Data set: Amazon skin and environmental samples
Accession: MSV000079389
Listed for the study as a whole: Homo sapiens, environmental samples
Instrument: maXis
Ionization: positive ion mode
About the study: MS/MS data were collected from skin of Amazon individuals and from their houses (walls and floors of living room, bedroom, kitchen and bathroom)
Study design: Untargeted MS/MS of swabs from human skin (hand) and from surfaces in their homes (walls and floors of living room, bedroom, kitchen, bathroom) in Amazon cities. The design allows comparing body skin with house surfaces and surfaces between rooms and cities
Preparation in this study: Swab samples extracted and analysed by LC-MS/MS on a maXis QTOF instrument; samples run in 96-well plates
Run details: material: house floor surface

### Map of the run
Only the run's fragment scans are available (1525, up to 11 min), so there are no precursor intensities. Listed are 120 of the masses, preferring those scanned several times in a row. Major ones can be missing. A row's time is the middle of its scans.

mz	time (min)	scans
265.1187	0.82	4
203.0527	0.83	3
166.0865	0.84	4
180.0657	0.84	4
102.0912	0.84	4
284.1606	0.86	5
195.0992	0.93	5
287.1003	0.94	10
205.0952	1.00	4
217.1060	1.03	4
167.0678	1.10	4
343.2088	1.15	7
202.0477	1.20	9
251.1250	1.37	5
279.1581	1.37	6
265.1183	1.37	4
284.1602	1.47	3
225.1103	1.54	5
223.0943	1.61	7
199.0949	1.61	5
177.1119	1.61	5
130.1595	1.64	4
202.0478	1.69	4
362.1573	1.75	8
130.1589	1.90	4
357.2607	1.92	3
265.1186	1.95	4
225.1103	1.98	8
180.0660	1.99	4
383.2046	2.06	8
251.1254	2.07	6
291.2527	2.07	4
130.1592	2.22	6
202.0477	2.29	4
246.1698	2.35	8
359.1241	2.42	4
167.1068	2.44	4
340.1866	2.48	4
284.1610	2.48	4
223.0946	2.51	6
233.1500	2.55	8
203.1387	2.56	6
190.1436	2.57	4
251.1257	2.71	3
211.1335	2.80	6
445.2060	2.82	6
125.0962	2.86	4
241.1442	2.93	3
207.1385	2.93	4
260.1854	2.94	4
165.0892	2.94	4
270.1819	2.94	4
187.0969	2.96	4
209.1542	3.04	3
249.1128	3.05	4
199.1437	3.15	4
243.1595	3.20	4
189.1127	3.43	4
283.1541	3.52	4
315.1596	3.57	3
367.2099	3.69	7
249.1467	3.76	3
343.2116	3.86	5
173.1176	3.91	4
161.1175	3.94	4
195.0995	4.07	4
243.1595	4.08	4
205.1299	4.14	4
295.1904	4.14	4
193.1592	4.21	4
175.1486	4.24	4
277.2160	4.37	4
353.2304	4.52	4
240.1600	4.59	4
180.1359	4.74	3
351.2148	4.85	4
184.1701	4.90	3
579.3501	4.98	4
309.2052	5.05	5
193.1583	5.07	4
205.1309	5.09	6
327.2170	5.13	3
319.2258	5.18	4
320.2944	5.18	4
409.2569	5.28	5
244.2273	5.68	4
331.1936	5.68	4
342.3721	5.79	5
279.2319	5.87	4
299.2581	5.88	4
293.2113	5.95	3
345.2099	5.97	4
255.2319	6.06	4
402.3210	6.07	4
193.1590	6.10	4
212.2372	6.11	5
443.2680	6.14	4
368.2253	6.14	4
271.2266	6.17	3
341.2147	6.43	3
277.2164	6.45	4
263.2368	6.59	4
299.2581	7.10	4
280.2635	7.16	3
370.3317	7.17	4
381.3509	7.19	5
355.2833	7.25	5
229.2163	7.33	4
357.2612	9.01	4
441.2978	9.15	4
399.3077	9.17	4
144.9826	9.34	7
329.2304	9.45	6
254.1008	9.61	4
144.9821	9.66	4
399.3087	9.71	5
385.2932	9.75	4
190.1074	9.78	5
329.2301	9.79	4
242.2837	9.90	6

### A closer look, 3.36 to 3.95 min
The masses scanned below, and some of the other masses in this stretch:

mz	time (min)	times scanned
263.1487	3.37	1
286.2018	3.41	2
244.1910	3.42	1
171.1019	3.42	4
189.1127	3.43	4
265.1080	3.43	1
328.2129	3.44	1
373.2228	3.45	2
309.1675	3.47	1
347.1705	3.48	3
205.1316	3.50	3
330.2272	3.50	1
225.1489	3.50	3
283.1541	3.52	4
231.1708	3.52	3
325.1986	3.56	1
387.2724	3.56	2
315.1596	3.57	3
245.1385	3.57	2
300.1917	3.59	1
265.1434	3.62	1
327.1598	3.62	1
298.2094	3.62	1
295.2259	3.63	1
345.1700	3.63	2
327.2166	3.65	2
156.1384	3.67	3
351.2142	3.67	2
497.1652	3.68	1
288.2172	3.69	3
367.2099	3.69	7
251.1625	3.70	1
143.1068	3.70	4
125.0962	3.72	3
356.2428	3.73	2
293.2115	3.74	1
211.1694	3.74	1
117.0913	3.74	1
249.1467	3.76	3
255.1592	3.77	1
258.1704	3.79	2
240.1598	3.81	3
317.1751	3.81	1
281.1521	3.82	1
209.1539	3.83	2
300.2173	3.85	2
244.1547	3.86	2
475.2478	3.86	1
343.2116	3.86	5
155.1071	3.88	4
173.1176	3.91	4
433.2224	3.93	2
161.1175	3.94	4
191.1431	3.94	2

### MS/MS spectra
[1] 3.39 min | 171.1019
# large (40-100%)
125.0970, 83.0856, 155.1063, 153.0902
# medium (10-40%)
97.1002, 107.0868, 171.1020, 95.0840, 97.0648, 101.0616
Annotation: Ion formula C9H15O3+; adduct and structure open.

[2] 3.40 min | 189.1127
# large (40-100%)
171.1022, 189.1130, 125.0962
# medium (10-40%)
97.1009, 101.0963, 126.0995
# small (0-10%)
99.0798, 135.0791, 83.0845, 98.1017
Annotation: C9H16O4, [M+H]+: Azelaic acid or an isomer (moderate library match). O=C(O)CCCCCCCC(=O)O. Class: Lipids and lipid-like molecules > Fatty Acyls.
Peak assignments: m/z 189.1130 C9H17O4+ (precursor) | m/z 171.1022 C9H15O3+ | m/z 125.0962 C8H13O+ | m/z 101.0963 C6H13O+ | m/z 97.1009 C7H13+

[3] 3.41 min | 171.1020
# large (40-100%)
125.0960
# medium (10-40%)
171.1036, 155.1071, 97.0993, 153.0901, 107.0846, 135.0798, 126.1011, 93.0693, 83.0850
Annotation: Ion formula C9H15O3+; adduct and structure open.
Peak assignments: m/z 171.1036 C9H15O3+ (precursor) | m/z 153.0901 C9H13O2+ | m/z 135.0798 C9H11O+ | m/z 125.0960 C8H13O+ | m/z 107.0846 C8H11+ | m/z 93.0693 C7H9+ | m/z 83.0850 C6H11+

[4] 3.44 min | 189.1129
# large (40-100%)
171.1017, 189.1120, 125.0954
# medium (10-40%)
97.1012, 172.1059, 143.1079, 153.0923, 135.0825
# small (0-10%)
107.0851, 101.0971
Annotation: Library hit: Azelaic acid; C9H16O4; [M+H]+; O=C(O)CCCCCCCC(=O)O. Belongs to Lipids and lipid-like molecules > Fatty Acyls.
Peak assignments: m/z 189.1120 C9H17O4+ (precursor) | m/z 171.1017 C9H15O3+ | m/z 125.0954 C8H13O+ | m/z 107.0851 C8H11+ | m/z 101.0971 C6H13O+ | m/z 97.1012 C7H13+

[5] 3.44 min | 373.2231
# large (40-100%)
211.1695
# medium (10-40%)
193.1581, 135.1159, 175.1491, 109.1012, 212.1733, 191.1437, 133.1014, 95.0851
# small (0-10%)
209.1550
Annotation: [M+H]+ of C19H32O7; a weak lead is CC1=C(CCC(C)OC2OC(CO)C(O)C(O)C2O)C(C)(C)CC(=O)C1 or something close to it. Class: Fatty Acyls.
Peak assignments: m/z 211.1695 C13H23O2+ | m/z 209.1550 C13H21O2+ | m/z 193.1581 C13H21O+ | m/z 191.1437 C13H19O+ | m/z 175.1491 C13H19+ | m/z 135.1159 C10H15+ | m/z 133.1014 C10H13+ | m/z 109.1012 C8H13+ | m/z 95.0851 C7H11+

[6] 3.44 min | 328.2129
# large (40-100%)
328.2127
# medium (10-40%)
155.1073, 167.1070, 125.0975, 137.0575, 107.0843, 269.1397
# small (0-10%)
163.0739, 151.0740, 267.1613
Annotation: Neutral losses: C3H9N to 269.1397. Fragments with one fitting formula: 155.1073 C9H15O2+. No confident formula. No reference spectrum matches.

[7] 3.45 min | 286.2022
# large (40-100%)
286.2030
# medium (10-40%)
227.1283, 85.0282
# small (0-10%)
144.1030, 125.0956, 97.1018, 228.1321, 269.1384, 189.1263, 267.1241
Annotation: Fragments are those of a acylcarnitine. Mass fits CAR 8:1, C15H27NO4, as [M+H]+. Double-bond position and branching are not determined.
Peak assignments: m/z 286.2030 C15H28NO4+ (precursor) | m/z 227.1283 C12H19O4+ | m/z 189.1263 C13H17O+ | m/z 144.1030 C7H14NO2+ | m/z 125.0956 C8H13O+ | m/z 97.1018 C7H13+ | m/z 85.0282 C4H5O2+

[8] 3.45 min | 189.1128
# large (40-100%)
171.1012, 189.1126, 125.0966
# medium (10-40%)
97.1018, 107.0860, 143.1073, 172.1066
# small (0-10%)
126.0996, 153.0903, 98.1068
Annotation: [M+H]+, C9H16O4, O=C(O)CCCCCCCC(=O)O, Azelaic acid [level 2] Lipid shorthand: FA 9:1;O2. Compound class: Fatty Acyls.
Peak assignments: m/z 189.1126 C9H17O4+ (precursor) | m/z 171.1012 C9H15O3+ | m/z 153.0903 C9H13O2+ | m/z 143.1073 C8H15O2+ | m/z 125.0966 C8H13O+ | m/z 107.0860 C8H11+ | m/z 97.1018 C7H13+

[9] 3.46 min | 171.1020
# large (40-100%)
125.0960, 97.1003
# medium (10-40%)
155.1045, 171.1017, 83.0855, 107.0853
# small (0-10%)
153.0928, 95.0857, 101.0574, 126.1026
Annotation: Ion formula C9H15O3+; adduct and structure open.
Peak assignments: m/z 171.1017 C9H15O3+ (precursor) | m/z 125.0960 C8H13O+ | m/z 107.0853 C8H11+ | m/z 97.1003 C7H13+ | m/z 95.0857 C7H11+ | m/z 83.0855 C6H11+

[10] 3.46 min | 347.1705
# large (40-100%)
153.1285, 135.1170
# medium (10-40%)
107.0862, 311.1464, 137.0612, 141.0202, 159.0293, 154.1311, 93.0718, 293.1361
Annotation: Ion formula probably C16H27O8+.
Peak assignments: m/z 159.0293 C6H7O5+ | m/z 153.1285 C10H17O+ | m/z 135.1170 C10H15+ | m/z 107.0862 C8H11+

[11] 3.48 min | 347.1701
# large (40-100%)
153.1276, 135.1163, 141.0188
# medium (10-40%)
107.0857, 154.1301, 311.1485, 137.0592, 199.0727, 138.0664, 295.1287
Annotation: Ion formula probably C16H27O8+.
Peak assignments: m/z 311.1485 C16H23O6+ | m/z 153.1276 C10H17O+ | m/z 141.0188 C6H5O4+ | m/z 137.0592 C8H9O2+ | m/z 135.1163 C10H15+ | m/z 107.0857 C8H11+

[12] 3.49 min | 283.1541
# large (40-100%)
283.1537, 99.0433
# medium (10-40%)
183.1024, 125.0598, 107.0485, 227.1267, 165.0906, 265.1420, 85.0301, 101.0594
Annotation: Likely formula C15H22O5 ([M+H]+, ion C15H23O5+).

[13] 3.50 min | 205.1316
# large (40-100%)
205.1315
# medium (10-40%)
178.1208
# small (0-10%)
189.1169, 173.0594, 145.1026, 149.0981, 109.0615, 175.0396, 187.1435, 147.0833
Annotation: Ion formula C10H18N2NaO+; adduct and structure open. This scan alone may not settle the call.

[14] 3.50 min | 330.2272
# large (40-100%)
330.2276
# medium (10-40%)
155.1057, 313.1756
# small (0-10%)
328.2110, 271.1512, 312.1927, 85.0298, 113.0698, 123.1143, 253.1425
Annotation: No confident formula. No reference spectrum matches.

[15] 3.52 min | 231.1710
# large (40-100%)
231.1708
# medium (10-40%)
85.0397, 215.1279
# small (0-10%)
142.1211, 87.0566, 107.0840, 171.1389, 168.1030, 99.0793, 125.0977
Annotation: Ion formula probably C11H23N2O3+. This spectrum alone may not be enough to confirm it.

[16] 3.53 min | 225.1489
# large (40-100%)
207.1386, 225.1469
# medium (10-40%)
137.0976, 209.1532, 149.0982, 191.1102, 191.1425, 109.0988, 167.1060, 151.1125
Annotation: Ion formula C13H21O3+; adduct and structure open. This scan alone may not settle the call.
Chance of each structure for C13H20O3 [M+H]+: Annuionone A, CC(=O)CCC1C2(C)COC1(C)CC(=O)C2: 0.12 | CC12CCC3(O1)C(C)(C)CCC(=O)C3(C)O2: 0.03 | other: 0.85
Peak assignments: m/z 225.1469 C13H21O3+ (precursor) | m/z 207.1386 C13H19O2+ | m/z 167.1060 C10H15O2+ | m/z 151.1125 C10H15O+

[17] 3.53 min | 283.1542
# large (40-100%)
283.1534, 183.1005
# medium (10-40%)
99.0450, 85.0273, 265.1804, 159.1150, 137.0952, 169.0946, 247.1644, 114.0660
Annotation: Ion formula probably C15H23O5+.

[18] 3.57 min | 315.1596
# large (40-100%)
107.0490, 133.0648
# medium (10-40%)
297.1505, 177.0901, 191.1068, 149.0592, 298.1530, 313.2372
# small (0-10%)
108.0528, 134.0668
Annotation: Ion formula C19H23O4+; adduct and structure open. Class: Diarylheptanoids.
Peak assignments: m/z 297.1505 C19H21O3+ | m/z 191.1068 C12H15O2+ | m/z 177.0901 C11H13O2+ | m/z 149.0592 C9H9O2+ | m/z 133.0648 C9H9O+ | m/z 107.0490 C7H7O+

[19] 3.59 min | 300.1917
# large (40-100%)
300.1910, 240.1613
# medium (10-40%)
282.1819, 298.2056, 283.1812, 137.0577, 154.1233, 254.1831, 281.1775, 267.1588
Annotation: Neutral losses: H2O to 282.1819. Fragments with one fitting formula: 154.1233 C9H16NO+. No confident formula. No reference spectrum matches.

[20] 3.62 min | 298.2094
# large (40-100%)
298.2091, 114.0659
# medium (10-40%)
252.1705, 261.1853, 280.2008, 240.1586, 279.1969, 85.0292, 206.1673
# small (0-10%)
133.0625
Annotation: Fragments with one fitting formula: 85.0292 C4H5O2+. No confident formula. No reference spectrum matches.

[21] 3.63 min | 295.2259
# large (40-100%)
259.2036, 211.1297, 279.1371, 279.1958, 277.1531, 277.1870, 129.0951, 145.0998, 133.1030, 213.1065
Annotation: Ion formula probably C18H31O3+.

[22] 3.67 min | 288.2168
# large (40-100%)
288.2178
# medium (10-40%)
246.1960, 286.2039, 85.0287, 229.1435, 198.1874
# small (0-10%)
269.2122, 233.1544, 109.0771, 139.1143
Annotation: Ion formula probably C15H30NO4+.

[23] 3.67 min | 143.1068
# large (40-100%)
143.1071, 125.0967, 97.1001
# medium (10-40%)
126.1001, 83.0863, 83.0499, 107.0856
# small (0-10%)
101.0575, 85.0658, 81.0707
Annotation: Likely formula C8H14O2 ([M+H]+, ion C8H15O2+). Class: Lactones.
Chance of each structure for C8H14O2 [M+H]+: CCCC1CCCC(=O)O1: 0.38 | gamma-Octanolactone, CCCCC1CCC(=O)O1: 0.12 | other: 0.50
Peak assignments: m/z 143.1071 C8H15O2+ (precursor) | m/z 125.0967 C8H13O+ | m/z 107.0856 C8H11+ | m/z 97.1001 C7H13+ | m/z 85.0658 C5H9O+ | m/z 83.0863 C6H11+ | m/z 83.0499 C5H7O+ | m/z 81.0707 C6H9+

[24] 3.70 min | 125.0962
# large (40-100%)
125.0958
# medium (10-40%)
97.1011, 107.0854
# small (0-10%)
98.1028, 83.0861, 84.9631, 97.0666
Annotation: Ion formula C8H13O+; adduct and structure open.
Peak assignments: m/z 125.0958 C8H13O+ (precursor) | m/z 107.0854 C8H11+ | m/z 97.1011 C7H13+ | m/z 83.0861 C6H11+

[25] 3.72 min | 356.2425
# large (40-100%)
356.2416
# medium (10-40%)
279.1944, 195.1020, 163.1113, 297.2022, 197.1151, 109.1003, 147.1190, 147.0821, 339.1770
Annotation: Ion formula probably C19H34NO5+.

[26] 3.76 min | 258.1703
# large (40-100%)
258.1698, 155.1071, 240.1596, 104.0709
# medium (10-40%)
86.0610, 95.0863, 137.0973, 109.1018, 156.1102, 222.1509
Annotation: Likely formula C13H23NO4 ([M+H]+, ion C13H24NO4+).
Chance of each structure for C13H23NO4 [M+H]+: CC(=O)CCCCCCC(=O)NCCCC(=O)O (in silico): 0.12 | other: 0.88
Peak assignments: m/z 258.1698 C13H24NO4+ (precursor) | m/z 240.1596 C13H22NO3+ | m/z 155.1071 C9H15O2+ | m/z 109.1018 C8H13+ | m/z 104.0709 C4H10NO2+ | m/z 95.0863 C7H11+ | m/z 86.0610 C4H8NO+

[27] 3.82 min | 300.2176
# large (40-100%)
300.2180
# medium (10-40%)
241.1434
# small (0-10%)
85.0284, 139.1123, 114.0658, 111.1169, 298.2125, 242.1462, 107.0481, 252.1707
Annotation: acylcarnitine; CAR 9:1; C16H29NO4; [M+H]+.
Peak assignments: m/z 300.2180 C16H30NO4+ (precursor) | m/z 252.1707 C15H24O3+• | m/z 241.1434 C13H21O4+ | m/z 139.1123 C9H15O+ | m/z 111.1169 C8H15+ | m/z 85.0284 C4H5O2+

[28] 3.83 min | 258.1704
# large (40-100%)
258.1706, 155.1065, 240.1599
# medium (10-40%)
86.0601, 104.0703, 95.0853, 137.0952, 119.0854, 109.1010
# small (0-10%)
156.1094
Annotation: Likely formula C13H23NO4 ([M+H]+, ion C13H24NO4+).
Peak assignments: m/z 258.1706 C13H24NO4+ (precursor) | m/z 240.1599 C13H22NO3+ | m/z 155.1065 C9H15O2+ | m/z 137.0952 C9H13O+ | m/z 119.0854 C9H11+ | m/z 109.1010 C8H13+ | m/z 104.0703 C4H10NO2+ | m/z 95.0853 C7H11+ | m/z 86.0601 C4H8NO+

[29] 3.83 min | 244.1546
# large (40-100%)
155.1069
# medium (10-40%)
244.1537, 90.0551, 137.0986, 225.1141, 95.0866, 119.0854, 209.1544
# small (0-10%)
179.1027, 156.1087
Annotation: Ion formula C12H22NO4+; adduct and structure open.
Peak assignments: m/z 244.1537 C12H22NO4+ (precursor) | m/z 155.1069 C9H15O2+ | m/z 119.0854 C9H11+ | m/z 95.0866 C7H11+ | m/z 90.0551 C3H8NO2+

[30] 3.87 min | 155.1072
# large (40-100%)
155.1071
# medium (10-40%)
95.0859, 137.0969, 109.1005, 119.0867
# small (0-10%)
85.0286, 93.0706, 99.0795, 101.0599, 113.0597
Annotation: Ion formula C9H15O2+; adduct and structure open.
Peak assignments: m/z 155.1071 C9H15O2+ (precursor) | m/z 137.0969 C9H13O+ | m/z 113.0597 C6H9O2+ | m/z 109.1005 C8H13+ | m/z 101.0599 C5H9O2+ | m/z 99.0795 C6H11O+ | m/z 95.0859 C7H11+ | m/z 93.0706 C7H9+ | m/z 85.0286 C4H5O2+

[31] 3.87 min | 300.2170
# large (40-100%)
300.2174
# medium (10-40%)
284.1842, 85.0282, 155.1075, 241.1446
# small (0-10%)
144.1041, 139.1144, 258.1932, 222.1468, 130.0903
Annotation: Ion formula probably C16H30NO4+.

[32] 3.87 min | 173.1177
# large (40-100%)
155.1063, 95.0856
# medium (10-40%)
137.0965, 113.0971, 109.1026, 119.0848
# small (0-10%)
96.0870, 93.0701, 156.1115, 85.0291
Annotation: Likely formula C9H16O3 ([M+H]+, ion C9H17O3+).
Chance of each structure for C9H16O3 [M+H]+: 4-oxononanoic acid, CCCCCC(=O)CCC(=O)O: 0.19 | 6-(2-hydroxybutyl)oxan-2-one, CCC(O)CC1CCCC(=O)O1: 0.06 | other: 0.75
Peak assignments: m/z 155.1063 C9H15O2+ | m/z 137.0965 C9H13O+ | m/z 119.0848 C9H11+ | m/z 113.0971 C7H13O+ | m/z 95.0856 C7H11+ | m/z 93.0701 C7H9+ | m/z 85.0291 C4H5O2+

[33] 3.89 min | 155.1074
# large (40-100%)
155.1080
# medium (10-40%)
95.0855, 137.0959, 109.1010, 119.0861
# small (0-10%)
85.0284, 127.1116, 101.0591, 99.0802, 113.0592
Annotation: Ion formula C9H15O2+; adduct and structure open.
Peak assignments: m/z 155.1080 C9H15O2+ (precursor) | m/z 137.0959 C9H13O+ | m/z 127.1116 C8H15O+ | m/z 119.0861 C9H11+ | m/z 113.0592 C6H9O2+ | m/z 109.1010 C8H13+ | m/z 101.0591 C5H9O2+ | m/z 99.0802 C6H11O+ | m/z 95.0855 C7H11+ | m/z 85.0284 C4H5O2+

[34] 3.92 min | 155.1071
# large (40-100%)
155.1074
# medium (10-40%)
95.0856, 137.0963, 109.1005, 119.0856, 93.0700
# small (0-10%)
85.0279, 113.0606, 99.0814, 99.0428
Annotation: Ion formula C9H15O2+; adduct and structure open.
Peak assignments: m/z 155.1074 C9H15O2+ (precursor) | m/z 137.0963 C9H13O+ | m/z 119.0856 C9H11+ | m/z 113.0606 C6H9O2+ | m/z 109.1005 C8H13+ | m/z 99.0814 C6H11O+ | m/z 95.0856 C7H11+ | m/z 93.0700 C7H9+ | m/z 85.0279 C4H5O2+

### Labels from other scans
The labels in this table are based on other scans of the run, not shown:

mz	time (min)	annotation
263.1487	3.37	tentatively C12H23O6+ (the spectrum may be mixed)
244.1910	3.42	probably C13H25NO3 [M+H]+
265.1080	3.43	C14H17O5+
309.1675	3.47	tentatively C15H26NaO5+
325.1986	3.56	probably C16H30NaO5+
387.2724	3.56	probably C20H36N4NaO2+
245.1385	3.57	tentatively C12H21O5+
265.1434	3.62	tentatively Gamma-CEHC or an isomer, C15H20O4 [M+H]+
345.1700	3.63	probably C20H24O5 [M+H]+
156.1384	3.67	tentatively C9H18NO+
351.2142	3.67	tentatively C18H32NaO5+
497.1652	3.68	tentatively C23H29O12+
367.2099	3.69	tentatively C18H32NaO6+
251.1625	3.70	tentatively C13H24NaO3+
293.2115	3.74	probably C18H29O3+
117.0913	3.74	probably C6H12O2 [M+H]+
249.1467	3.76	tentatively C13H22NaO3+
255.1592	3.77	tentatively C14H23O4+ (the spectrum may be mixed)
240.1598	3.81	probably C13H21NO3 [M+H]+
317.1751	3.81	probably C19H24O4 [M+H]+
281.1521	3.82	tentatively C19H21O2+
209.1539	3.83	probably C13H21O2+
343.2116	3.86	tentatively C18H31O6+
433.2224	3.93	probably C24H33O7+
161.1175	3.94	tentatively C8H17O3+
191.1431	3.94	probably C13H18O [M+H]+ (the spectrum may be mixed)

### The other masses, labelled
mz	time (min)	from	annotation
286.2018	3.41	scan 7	CAR 8:1, C15H27NO4 [M+H]+
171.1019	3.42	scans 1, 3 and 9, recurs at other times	probably C9H15O3+ (perhaps background, or a peak's tail)
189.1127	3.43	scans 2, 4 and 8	putatively Azelaic acid, C9H16O4 [M+H]+
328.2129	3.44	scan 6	unknown
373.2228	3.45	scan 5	tentatively CC1=C(CCC(C)OC2OC(CO)C(O)C(O)C2O)C(C)(C)CC(=O)C1 or an isomer, C19H32O7 [M+H]+
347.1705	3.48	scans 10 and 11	tentatively C16H27O8+
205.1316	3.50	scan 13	probably C10H18N2NaO+
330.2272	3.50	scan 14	unknown
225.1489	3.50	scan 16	probably C13H21O3+
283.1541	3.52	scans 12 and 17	probably C15H22O5 [M+H]+
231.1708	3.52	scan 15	tentatively C11H23N2O3+
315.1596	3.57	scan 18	C19H23O4+
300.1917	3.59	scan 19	unknown
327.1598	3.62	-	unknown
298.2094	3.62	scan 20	unknown
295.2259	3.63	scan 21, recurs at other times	tentatively C18H31O3+ (perhaps background, or a peak's tail)
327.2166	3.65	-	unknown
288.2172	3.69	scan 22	tentatively C15H30NO4+
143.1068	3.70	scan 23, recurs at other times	probably C8H14O2 [M+H]+ (perhaps background, or a peak's tail)
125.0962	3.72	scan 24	C8H13O+
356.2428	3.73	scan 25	tentatively C19H34NO5+
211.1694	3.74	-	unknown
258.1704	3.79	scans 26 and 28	probably C13H23NO4 [M+H]+
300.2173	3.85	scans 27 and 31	CAR 9:1, C16H29NO4 [M+H]+
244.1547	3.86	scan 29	C12H22NO4+
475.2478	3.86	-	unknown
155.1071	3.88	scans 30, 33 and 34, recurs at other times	C9H15O2+ (perhaps background, or a peak's tail)
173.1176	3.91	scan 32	probably C9H16O3 [M+H]+